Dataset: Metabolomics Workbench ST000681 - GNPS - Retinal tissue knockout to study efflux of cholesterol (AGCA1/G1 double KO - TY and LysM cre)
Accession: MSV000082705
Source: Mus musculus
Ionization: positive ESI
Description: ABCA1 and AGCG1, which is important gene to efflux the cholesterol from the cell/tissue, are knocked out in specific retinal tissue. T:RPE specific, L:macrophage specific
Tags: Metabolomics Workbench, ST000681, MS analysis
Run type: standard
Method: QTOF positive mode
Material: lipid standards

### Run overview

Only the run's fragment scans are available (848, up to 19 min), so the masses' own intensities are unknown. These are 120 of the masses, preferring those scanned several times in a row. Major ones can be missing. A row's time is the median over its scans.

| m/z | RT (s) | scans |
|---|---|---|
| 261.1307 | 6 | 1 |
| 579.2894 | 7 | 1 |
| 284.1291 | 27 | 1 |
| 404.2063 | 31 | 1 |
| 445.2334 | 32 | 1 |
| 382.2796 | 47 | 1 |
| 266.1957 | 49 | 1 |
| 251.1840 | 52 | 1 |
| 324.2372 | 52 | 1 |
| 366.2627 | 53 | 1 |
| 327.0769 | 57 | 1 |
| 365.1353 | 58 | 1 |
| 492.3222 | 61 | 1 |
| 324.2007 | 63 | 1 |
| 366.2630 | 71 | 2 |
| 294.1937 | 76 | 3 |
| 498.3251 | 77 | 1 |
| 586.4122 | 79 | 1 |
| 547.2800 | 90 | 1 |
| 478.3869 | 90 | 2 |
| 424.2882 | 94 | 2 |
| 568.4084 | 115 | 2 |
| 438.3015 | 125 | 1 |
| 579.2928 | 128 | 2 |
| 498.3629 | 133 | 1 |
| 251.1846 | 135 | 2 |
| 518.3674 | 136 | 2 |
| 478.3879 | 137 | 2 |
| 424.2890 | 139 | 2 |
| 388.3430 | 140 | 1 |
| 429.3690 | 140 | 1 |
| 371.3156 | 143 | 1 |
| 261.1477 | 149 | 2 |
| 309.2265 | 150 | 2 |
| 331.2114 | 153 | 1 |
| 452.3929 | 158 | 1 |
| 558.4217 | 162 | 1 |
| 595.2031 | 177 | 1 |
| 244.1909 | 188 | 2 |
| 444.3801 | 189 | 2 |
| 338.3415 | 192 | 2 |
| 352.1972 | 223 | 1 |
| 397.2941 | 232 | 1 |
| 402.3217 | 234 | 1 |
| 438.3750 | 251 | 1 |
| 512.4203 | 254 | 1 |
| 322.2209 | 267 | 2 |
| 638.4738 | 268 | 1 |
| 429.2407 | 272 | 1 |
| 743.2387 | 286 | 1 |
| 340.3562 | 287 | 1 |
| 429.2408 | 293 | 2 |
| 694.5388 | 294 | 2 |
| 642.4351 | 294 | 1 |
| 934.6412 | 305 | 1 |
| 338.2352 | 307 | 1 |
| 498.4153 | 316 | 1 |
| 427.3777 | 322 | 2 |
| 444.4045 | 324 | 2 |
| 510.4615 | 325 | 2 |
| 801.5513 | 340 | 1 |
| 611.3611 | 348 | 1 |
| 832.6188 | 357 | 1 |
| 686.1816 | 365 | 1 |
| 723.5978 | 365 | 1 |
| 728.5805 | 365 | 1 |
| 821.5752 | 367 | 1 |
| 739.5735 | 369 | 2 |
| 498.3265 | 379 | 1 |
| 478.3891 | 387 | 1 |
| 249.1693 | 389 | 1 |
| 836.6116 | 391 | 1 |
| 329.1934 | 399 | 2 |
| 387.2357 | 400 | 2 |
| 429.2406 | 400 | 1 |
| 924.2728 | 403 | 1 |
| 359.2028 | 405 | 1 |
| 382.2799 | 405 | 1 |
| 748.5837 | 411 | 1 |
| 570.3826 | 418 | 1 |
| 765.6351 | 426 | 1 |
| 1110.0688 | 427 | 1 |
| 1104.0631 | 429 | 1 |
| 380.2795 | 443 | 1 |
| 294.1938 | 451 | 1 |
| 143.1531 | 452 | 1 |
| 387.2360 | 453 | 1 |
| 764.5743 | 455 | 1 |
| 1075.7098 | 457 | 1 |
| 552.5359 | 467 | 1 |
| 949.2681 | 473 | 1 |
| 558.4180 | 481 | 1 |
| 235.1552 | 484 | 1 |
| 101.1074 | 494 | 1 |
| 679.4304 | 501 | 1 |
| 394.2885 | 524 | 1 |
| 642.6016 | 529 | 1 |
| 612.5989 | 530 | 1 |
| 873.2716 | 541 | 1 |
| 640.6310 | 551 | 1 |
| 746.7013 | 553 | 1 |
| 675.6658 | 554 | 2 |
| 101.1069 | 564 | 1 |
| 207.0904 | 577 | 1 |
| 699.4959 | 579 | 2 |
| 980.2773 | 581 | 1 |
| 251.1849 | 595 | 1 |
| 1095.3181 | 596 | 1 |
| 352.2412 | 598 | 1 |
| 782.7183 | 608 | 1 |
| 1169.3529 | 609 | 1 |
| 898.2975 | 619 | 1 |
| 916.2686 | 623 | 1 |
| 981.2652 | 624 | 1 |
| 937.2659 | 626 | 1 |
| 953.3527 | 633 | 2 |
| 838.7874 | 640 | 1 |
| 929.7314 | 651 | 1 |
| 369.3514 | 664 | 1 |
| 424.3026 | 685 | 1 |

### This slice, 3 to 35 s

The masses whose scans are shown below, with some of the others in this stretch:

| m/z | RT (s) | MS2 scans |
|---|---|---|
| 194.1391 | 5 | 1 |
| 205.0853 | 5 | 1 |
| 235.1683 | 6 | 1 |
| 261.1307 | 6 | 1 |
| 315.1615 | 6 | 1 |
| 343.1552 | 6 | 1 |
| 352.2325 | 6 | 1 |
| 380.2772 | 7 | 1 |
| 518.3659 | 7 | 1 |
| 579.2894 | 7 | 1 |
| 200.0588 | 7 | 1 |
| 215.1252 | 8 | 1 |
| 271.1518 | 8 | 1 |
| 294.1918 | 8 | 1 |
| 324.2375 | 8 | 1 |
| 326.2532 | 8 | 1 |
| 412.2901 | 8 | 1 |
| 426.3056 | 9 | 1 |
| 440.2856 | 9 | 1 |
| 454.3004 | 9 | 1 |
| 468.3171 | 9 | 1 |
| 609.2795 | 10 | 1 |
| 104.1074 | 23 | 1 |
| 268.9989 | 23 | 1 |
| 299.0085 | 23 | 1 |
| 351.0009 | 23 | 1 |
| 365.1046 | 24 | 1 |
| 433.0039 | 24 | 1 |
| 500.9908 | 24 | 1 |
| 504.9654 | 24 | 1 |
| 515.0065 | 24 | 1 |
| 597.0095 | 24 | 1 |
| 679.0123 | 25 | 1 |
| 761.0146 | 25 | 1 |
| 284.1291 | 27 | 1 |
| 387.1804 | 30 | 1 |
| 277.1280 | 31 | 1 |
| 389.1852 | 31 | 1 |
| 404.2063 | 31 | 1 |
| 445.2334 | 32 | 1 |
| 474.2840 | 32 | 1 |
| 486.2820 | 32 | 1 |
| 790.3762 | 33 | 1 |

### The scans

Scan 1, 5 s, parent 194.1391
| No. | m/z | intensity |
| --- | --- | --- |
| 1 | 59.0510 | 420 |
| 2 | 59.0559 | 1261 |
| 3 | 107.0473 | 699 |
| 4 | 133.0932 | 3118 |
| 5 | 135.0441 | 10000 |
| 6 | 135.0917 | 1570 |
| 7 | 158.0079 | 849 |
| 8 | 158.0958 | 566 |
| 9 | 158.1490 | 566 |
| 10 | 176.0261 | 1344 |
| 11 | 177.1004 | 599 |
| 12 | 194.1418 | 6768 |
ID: Fragments with one fitting formula: 135.0917 C8H11N2+. No formula scored well. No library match.

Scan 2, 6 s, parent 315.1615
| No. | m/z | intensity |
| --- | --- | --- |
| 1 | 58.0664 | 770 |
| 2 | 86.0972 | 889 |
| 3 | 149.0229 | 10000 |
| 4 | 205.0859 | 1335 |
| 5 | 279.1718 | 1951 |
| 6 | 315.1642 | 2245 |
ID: Ion formula probably C19H24ClN2+. Much of the strong signal is not assigned to this ion.

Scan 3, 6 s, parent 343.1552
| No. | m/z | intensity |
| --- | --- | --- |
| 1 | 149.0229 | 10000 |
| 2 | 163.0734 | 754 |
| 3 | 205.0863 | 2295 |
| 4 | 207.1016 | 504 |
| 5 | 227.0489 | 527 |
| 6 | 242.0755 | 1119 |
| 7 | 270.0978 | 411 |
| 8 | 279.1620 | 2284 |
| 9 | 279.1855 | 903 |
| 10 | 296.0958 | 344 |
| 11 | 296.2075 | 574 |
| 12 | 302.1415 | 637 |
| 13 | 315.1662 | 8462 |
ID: Ion formula probably C20H23O5+.
Peaks: 149.0229 C8H5O3+ | 205.0863 C12H13O3+ | 207.1016 C12H15O3+

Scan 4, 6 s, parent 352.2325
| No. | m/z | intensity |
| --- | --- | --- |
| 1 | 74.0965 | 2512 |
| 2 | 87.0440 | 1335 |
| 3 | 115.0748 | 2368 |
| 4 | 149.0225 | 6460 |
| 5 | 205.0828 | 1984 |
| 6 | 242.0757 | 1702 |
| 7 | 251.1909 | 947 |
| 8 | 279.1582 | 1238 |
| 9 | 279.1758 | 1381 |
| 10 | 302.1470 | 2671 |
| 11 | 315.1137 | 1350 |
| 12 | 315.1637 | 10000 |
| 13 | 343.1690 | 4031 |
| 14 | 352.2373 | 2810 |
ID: Fragments with one fitting formula: 87.0440 C4H7O2+, 74.0965 C4H12N+. No formula scored well. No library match.

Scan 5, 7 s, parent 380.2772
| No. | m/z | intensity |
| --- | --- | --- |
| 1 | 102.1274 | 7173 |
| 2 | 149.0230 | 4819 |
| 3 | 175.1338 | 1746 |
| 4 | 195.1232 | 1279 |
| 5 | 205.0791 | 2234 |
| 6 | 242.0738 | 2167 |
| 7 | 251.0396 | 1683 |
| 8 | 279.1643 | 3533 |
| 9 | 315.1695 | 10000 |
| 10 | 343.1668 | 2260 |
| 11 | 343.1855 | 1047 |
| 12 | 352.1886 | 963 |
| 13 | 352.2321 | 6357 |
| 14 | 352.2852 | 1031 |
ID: Fragments with one fitting formula: 102.1274 C6H16N+. No formula scored well. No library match.

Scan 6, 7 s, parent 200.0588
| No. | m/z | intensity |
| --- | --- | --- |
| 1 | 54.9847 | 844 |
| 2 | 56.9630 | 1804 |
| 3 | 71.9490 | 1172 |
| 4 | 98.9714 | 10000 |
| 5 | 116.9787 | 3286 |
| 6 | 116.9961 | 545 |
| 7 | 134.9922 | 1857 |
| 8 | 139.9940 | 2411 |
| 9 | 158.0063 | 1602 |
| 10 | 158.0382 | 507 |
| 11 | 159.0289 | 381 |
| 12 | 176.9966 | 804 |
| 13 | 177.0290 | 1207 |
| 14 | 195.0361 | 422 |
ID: Probably not a sample metabolite as such: calcium adduct ion, CaC7H14NO3+. This scan alone may not settle the call.

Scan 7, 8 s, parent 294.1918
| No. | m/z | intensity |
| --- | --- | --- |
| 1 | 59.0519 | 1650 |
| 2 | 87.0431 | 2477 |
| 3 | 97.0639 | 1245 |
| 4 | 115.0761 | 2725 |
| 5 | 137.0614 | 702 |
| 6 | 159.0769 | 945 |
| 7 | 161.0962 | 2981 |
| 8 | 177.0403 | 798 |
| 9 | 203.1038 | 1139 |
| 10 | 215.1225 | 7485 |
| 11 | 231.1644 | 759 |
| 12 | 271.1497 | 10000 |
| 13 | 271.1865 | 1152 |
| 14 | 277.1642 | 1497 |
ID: Ion formula probably C13H28NO6+. The call may need more than this one scan. Much of the strong signal is not assigned to this ion.

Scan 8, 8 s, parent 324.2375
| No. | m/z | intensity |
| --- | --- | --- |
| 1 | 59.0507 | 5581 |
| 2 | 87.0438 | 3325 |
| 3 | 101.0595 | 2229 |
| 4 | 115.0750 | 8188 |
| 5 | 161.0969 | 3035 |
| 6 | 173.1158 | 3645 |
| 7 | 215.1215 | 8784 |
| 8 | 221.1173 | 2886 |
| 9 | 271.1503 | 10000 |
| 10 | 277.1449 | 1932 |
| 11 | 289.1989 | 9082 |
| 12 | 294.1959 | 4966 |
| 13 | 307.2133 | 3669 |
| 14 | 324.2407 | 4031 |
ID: Neutral losses: H2O + NH3 to 289.1989. Fragments with one fitting formula: 87.0438 C4H7O2+. No formula scored well. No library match.

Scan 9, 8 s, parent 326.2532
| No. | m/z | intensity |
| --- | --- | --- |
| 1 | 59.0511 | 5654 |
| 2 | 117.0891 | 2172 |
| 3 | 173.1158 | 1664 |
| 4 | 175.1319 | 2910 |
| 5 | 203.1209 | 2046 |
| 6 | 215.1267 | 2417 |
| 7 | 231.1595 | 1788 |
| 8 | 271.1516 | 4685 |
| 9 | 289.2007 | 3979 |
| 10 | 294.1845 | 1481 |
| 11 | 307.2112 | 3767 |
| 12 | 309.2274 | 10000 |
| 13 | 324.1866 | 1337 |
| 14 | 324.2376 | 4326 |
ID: Ion formula C15H36NO6+; adduct and structure open. This scan alone may not settle the call. Much of the strong signal is not assigned to this ion.

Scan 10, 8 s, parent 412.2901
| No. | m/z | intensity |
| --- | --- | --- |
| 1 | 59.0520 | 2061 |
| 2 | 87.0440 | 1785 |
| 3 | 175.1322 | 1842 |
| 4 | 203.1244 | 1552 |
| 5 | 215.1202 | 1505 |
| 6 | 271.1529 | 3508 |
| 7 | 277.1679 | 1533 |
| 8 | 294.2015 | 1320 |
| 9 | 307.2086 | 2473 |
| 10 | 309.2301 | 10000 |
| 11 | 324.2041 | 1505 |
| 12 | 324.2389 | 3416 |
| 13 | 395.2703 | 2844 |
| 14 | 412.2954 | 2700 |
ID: Fragments with one fitting formula: 87.0440 C4H7O2+. No formula scored well. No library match.

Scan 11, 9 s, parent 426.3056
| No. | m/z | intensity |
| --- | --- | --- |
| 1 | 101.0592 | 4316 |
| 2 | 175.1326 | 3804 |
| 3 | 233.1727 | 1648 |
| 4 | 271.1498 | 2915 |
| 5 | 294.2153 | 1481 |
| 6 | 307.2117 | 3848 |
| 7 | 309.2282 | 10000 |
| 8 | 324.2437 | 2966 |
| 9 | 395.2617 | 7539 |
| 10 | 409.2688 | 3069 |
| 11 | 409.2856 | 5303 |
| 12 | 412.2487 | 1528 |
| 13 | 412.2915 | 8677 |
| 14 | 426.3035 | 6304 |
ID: Ion formula probably C20H44NO8+. The call may need more than this one scan.
Peaks: 101.0592 C5H9O2+ | 175.1326 C9H19O3+ | 307.2117 C15H31O6+ | 309.2282 C15H33O6+ | 395.2617 C19H39O8+ | 412.2915 C19H42NO8+ | 426.3035 precursor

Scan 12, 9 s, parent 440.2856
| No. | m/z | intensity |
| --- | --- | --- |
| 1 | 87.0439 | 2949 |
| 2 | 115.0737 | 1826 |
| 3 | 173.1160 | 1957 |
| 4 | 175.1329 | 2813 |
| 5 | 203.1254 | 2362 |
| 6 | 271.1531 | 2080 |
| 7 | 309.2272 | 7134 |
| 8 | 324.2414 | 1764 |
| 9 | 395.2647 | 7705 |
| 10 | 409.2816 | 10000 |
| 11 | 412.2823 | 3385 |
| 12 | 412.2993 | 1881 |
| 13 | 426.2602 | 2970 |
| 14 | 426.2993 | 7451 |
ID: Neutral losses: CH3NO to 395.2647. Fragments with one fitting formula: 87.0439 C4H7O2+. No formula scored well. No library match.

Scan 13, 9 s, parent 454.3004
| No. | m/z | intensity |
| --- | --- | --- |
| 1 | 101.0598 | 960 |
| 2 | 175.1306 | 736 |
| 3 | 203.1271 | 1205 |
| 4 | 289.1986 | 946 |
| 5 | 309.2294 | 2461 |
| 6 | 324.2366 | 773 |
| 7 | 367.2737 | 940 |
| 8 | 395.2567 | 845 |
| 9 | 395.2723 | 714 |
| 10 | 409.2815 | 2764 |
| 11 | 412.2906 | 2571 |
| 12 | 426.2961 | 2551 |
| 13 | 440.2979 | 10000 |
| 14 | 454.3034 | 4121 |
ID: Neutral losses: C2H2O to 412.2906. Fragments with one fitting formula: 101.0598 C5H9O2+. No formula scored well. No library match.

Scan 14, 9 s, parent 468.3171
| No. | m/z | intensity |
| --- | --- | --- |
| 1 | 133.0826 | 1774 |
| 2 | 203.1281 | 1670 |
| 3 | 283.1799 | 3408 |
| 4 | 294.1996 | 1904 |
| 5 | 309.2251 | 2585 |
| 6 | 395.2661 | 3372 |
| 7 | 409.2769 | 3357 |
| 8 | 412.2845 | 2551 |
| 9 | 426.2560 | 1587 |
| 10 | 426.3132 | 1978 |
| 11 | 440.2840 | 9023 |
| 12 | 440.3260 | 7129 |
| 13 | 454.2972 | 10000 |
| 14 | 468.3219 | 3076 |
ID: Neutral losses: C2H4 to 440.2840. No formula scored well. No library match.

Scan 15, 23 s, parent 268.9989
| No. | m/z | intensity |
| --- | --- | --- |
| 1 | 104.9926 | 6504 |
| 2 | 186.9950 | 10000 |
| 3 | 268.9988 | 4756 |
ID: Probably not a sample metabolite as such: salt cluster ion, C6H9O6Na4+.

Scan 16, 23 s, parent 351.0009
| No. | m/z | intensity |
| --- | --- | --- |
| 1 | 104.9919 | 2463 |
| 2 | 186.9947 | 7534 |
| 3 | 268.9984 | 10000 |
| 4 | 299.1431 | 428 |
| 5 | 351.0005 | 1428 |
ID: Probably not a sample metabolite as such: salt cluster ion, C8H12O8Na5+.

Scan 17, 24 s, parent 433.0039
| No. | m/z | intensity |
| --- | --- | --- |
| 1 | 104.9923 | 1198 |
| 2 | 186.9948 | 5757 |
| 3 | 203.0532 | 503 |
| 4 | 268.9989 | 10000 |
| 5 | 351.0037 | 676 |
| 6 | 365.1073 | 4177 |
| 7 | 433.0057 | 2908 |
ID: Probably not a sample metabolite as such: salt cluster ion, C10H15O10Na6+.

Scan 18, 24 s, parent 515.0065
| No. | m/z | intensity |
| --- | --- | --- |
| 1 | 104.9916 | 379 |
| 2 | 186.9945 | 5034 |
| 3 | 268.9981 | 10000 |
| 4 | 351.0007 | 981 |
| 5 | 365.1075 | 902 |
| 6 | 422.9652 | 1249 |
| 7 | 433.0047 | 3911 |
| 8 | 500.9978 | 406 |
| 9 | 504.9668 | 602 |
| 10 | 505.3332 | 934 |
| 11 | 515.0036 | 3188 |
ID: Probably not a sample metabolite as such: salt cluster ion, C12H18O12Na7+.

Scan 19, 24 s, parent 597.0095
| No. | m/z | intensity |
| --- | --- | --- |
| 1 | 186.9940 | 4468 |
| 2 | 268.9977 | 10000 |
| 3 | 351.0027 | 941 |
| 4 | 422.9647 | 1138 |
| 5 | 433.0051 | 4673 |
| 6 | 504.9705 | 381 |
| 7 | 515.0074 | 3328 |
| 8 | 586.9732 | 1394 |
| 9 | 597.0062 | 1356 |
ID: Probably not a sample metabolite as such: salt cluster ion, C14H21O14Na8+.

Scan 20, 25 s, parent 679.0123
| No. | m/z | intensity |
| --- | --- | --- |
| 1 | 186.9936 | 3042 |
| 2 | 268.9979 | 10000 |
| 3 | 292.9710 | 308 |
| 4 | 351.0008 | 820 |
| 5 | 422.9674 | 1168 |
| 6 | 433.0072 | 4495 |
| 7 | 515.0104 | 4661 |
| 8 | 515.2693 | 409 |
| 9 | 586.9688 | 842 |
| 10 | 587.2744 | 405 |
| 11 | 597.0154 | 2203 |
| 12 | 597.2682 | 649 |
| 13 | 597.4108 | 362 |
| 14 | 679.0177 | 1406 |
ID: Probably not a sample metabolite as such: salt cluster ion, C16H24O16Na9+.

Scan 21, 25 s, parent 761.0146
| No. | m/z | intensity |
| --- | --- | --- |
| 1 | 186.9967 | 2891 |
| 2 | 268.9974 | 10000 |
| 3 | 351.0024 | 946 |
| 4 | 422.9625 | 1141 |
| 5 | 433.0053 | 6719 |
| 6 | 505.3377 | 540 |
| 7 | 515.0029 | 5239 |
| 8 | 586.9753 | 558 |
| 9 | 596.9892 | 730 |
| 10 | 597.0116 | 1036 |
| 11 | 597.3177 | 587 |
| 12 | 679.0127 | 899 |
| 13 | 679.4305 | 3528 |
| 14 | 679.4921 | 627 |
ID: Probably not a sample metabolite as such: salt cluster ion, C18H27O18Na10+.

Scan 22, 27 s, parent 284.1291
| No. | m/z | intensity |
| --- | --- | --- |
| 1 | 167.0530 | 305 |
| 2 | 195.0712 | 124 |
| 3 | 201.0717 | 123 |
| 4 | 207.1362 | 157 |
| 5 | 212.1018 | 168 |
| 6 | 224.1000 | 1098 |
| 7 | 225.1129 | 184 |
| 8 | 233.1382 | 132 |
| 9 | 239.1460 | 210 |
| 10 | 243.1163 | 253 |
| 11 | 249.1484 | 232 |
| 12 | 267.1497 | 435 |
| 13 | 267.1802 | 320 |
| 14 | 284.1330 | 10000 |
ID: No formula scored well. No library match.

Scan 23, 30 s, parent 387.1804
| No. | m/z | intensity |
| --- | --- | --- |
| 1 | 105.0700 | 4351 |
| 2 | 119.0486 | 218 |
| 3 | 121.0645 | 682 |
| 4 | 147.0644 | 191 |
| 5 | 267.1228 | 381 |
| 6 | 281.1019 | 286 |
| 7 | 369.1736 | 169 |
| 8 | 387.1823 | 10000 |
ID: Ion formula C22H27O6+; adduct and structure open.
Peaks: 105.0700 C8H9+ | 119.0486 C8H7O+ | 121.0645 C8H9O+ | 147.0644 C6H11O4+ | 267.1228 C14H19O5+ | 281.1019 C14H17O6+ | 387.1823 precursor

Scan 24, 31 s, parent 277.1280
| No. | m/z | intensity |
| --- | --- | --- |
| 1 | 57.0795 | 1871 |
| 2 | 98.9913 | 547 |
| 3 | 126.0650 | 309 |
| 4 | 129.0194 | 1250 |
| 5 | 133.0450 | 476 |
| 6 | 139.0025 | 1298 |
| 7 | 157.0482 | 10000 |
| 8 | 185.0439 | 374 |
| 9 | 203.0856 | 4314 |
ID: Ion formula C12H21O7+; adduct and structure open. This scan alone may not settle the call.

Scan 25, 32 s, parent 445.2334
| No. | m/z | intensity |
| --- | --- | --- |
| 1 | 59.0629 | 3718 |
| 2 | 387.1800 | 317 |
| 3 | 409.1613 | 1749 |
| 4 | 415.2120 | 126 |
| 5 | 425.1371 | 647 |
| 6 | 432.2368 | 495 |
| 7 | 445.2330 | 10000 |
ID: Ion formula C24H33N2O6+; adduct and structure open. Another ion of the same compound would help confirm this.

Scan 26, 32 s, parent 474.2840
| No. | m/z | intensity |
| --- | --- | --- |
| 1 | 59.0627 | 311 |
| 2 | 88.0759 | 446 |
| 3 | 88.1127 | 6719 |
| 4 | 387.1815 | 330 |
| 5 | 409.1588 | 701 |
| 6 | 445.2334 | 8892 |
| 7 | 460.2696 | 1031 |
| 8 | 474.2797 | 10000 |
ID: Fragments with one fitting formula: 88.1127 C5H14N+, 88.0759 C4H10NO+. No formula scored well. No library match.

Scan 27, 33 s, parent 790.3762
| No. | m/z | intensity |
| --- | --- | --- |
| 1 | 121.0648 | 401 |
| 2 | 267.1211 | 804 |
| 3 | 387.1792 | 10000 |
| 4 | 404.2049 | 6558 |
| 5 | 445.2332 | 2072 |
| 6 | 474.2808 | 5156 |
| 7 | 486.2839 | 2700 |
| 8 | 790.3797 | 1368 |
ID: Ion formula probably C44H56NO12+. Another ion of the same compound would help confirm this.
Peaks: 121.0648 C8H9O+ | 267.1211 C14H19O5+ | 387.1792 C22H27O6+ | 404.2049 C22H30NO6+ | 486.2839 C28H40NO6+ | 790.3797 precursor

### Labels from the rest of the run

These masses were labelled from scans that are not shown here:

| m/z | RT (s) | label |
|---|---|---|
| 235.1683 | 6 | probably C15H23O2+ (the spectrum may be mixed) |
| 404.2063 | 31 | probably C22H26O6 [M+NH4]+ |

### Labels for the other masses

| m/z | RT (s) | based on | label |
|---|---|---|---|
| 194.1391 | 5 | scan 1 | no label |
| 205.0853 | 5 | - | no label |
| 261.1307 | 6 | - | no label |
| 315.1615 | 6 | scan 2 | tentatively C19H24ClN2+ (the spectrum may be mixed) |
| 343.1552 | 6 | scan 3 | tentatively C20H23O5+ |
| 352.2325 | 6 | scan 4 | no label |
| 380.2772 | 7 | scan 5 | no label |
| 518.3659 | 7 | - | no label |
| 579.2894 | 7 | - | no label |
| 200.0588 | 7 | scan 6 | probably a calcium adduct ion |
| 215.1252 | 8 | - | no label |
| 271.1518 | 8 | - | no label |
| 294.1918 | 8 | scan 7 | tentatively C13H28NO6+ (the spectrum may be mixed) |
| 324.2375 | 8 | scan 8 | no label |
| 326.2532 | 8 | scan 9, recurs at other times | probably C15H36NO6+ (the spectrum may be mixed) (perhaps background, or a peak's tail) |
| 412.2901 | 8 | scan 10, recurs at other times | no label (perhaps background, or a peak's tail) |
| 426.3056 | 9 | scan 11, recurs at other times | tentatively C20H44NO8+ (perhaps background, or a peak's tail) |
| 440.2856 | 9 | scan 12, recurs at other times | no label (perhaps background, or a peak's tail) |
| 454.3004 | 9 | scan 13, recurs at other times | no label (perhaps background, or a peak's tail) |
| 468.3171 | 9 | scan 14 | no label |
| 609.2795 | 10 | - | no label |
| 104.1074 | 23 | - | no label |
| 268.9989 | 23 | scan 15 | probably a salt cluster ion |
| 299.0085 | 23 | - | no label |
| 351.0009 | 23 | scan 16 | probably a salt cluster ion |
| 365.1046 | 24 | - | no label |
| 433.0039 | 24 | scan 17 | probably a salt cluster ion |
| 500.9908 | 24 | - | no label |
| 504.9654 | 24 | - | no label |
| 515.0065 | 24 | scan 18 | probably a salt cluster ion |
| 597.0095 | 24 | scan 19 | probably a salt cluster ion |
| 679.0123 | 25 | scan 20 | probably a salt cluster ion |
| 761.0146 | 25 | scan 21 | probably a salt cluster ion |
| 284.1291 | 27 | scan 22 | no label |
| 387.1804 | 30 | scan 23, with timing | probably [M+H]+ of the molecule that gives 404.2063 (C22H26O6) |
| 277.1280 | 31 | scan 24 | probably C12H21O7+ |
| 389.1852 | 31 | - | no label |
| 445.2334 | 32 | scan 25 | probably C24H33N2O6+ |
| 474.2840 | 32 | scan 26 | no label |
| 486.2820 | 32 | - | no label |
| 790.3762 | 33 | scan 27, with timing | probably [2M+NH4]+ of the molecule that gives 404.2063 (C22H26O6) |

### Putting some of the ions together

- At 31 s, 3 masses probably come from one molecule, C22H26O6: 404.2063 [M+NH4]+, 387.1804 [M+H]+ and 790.3762 [2M+NH4]+.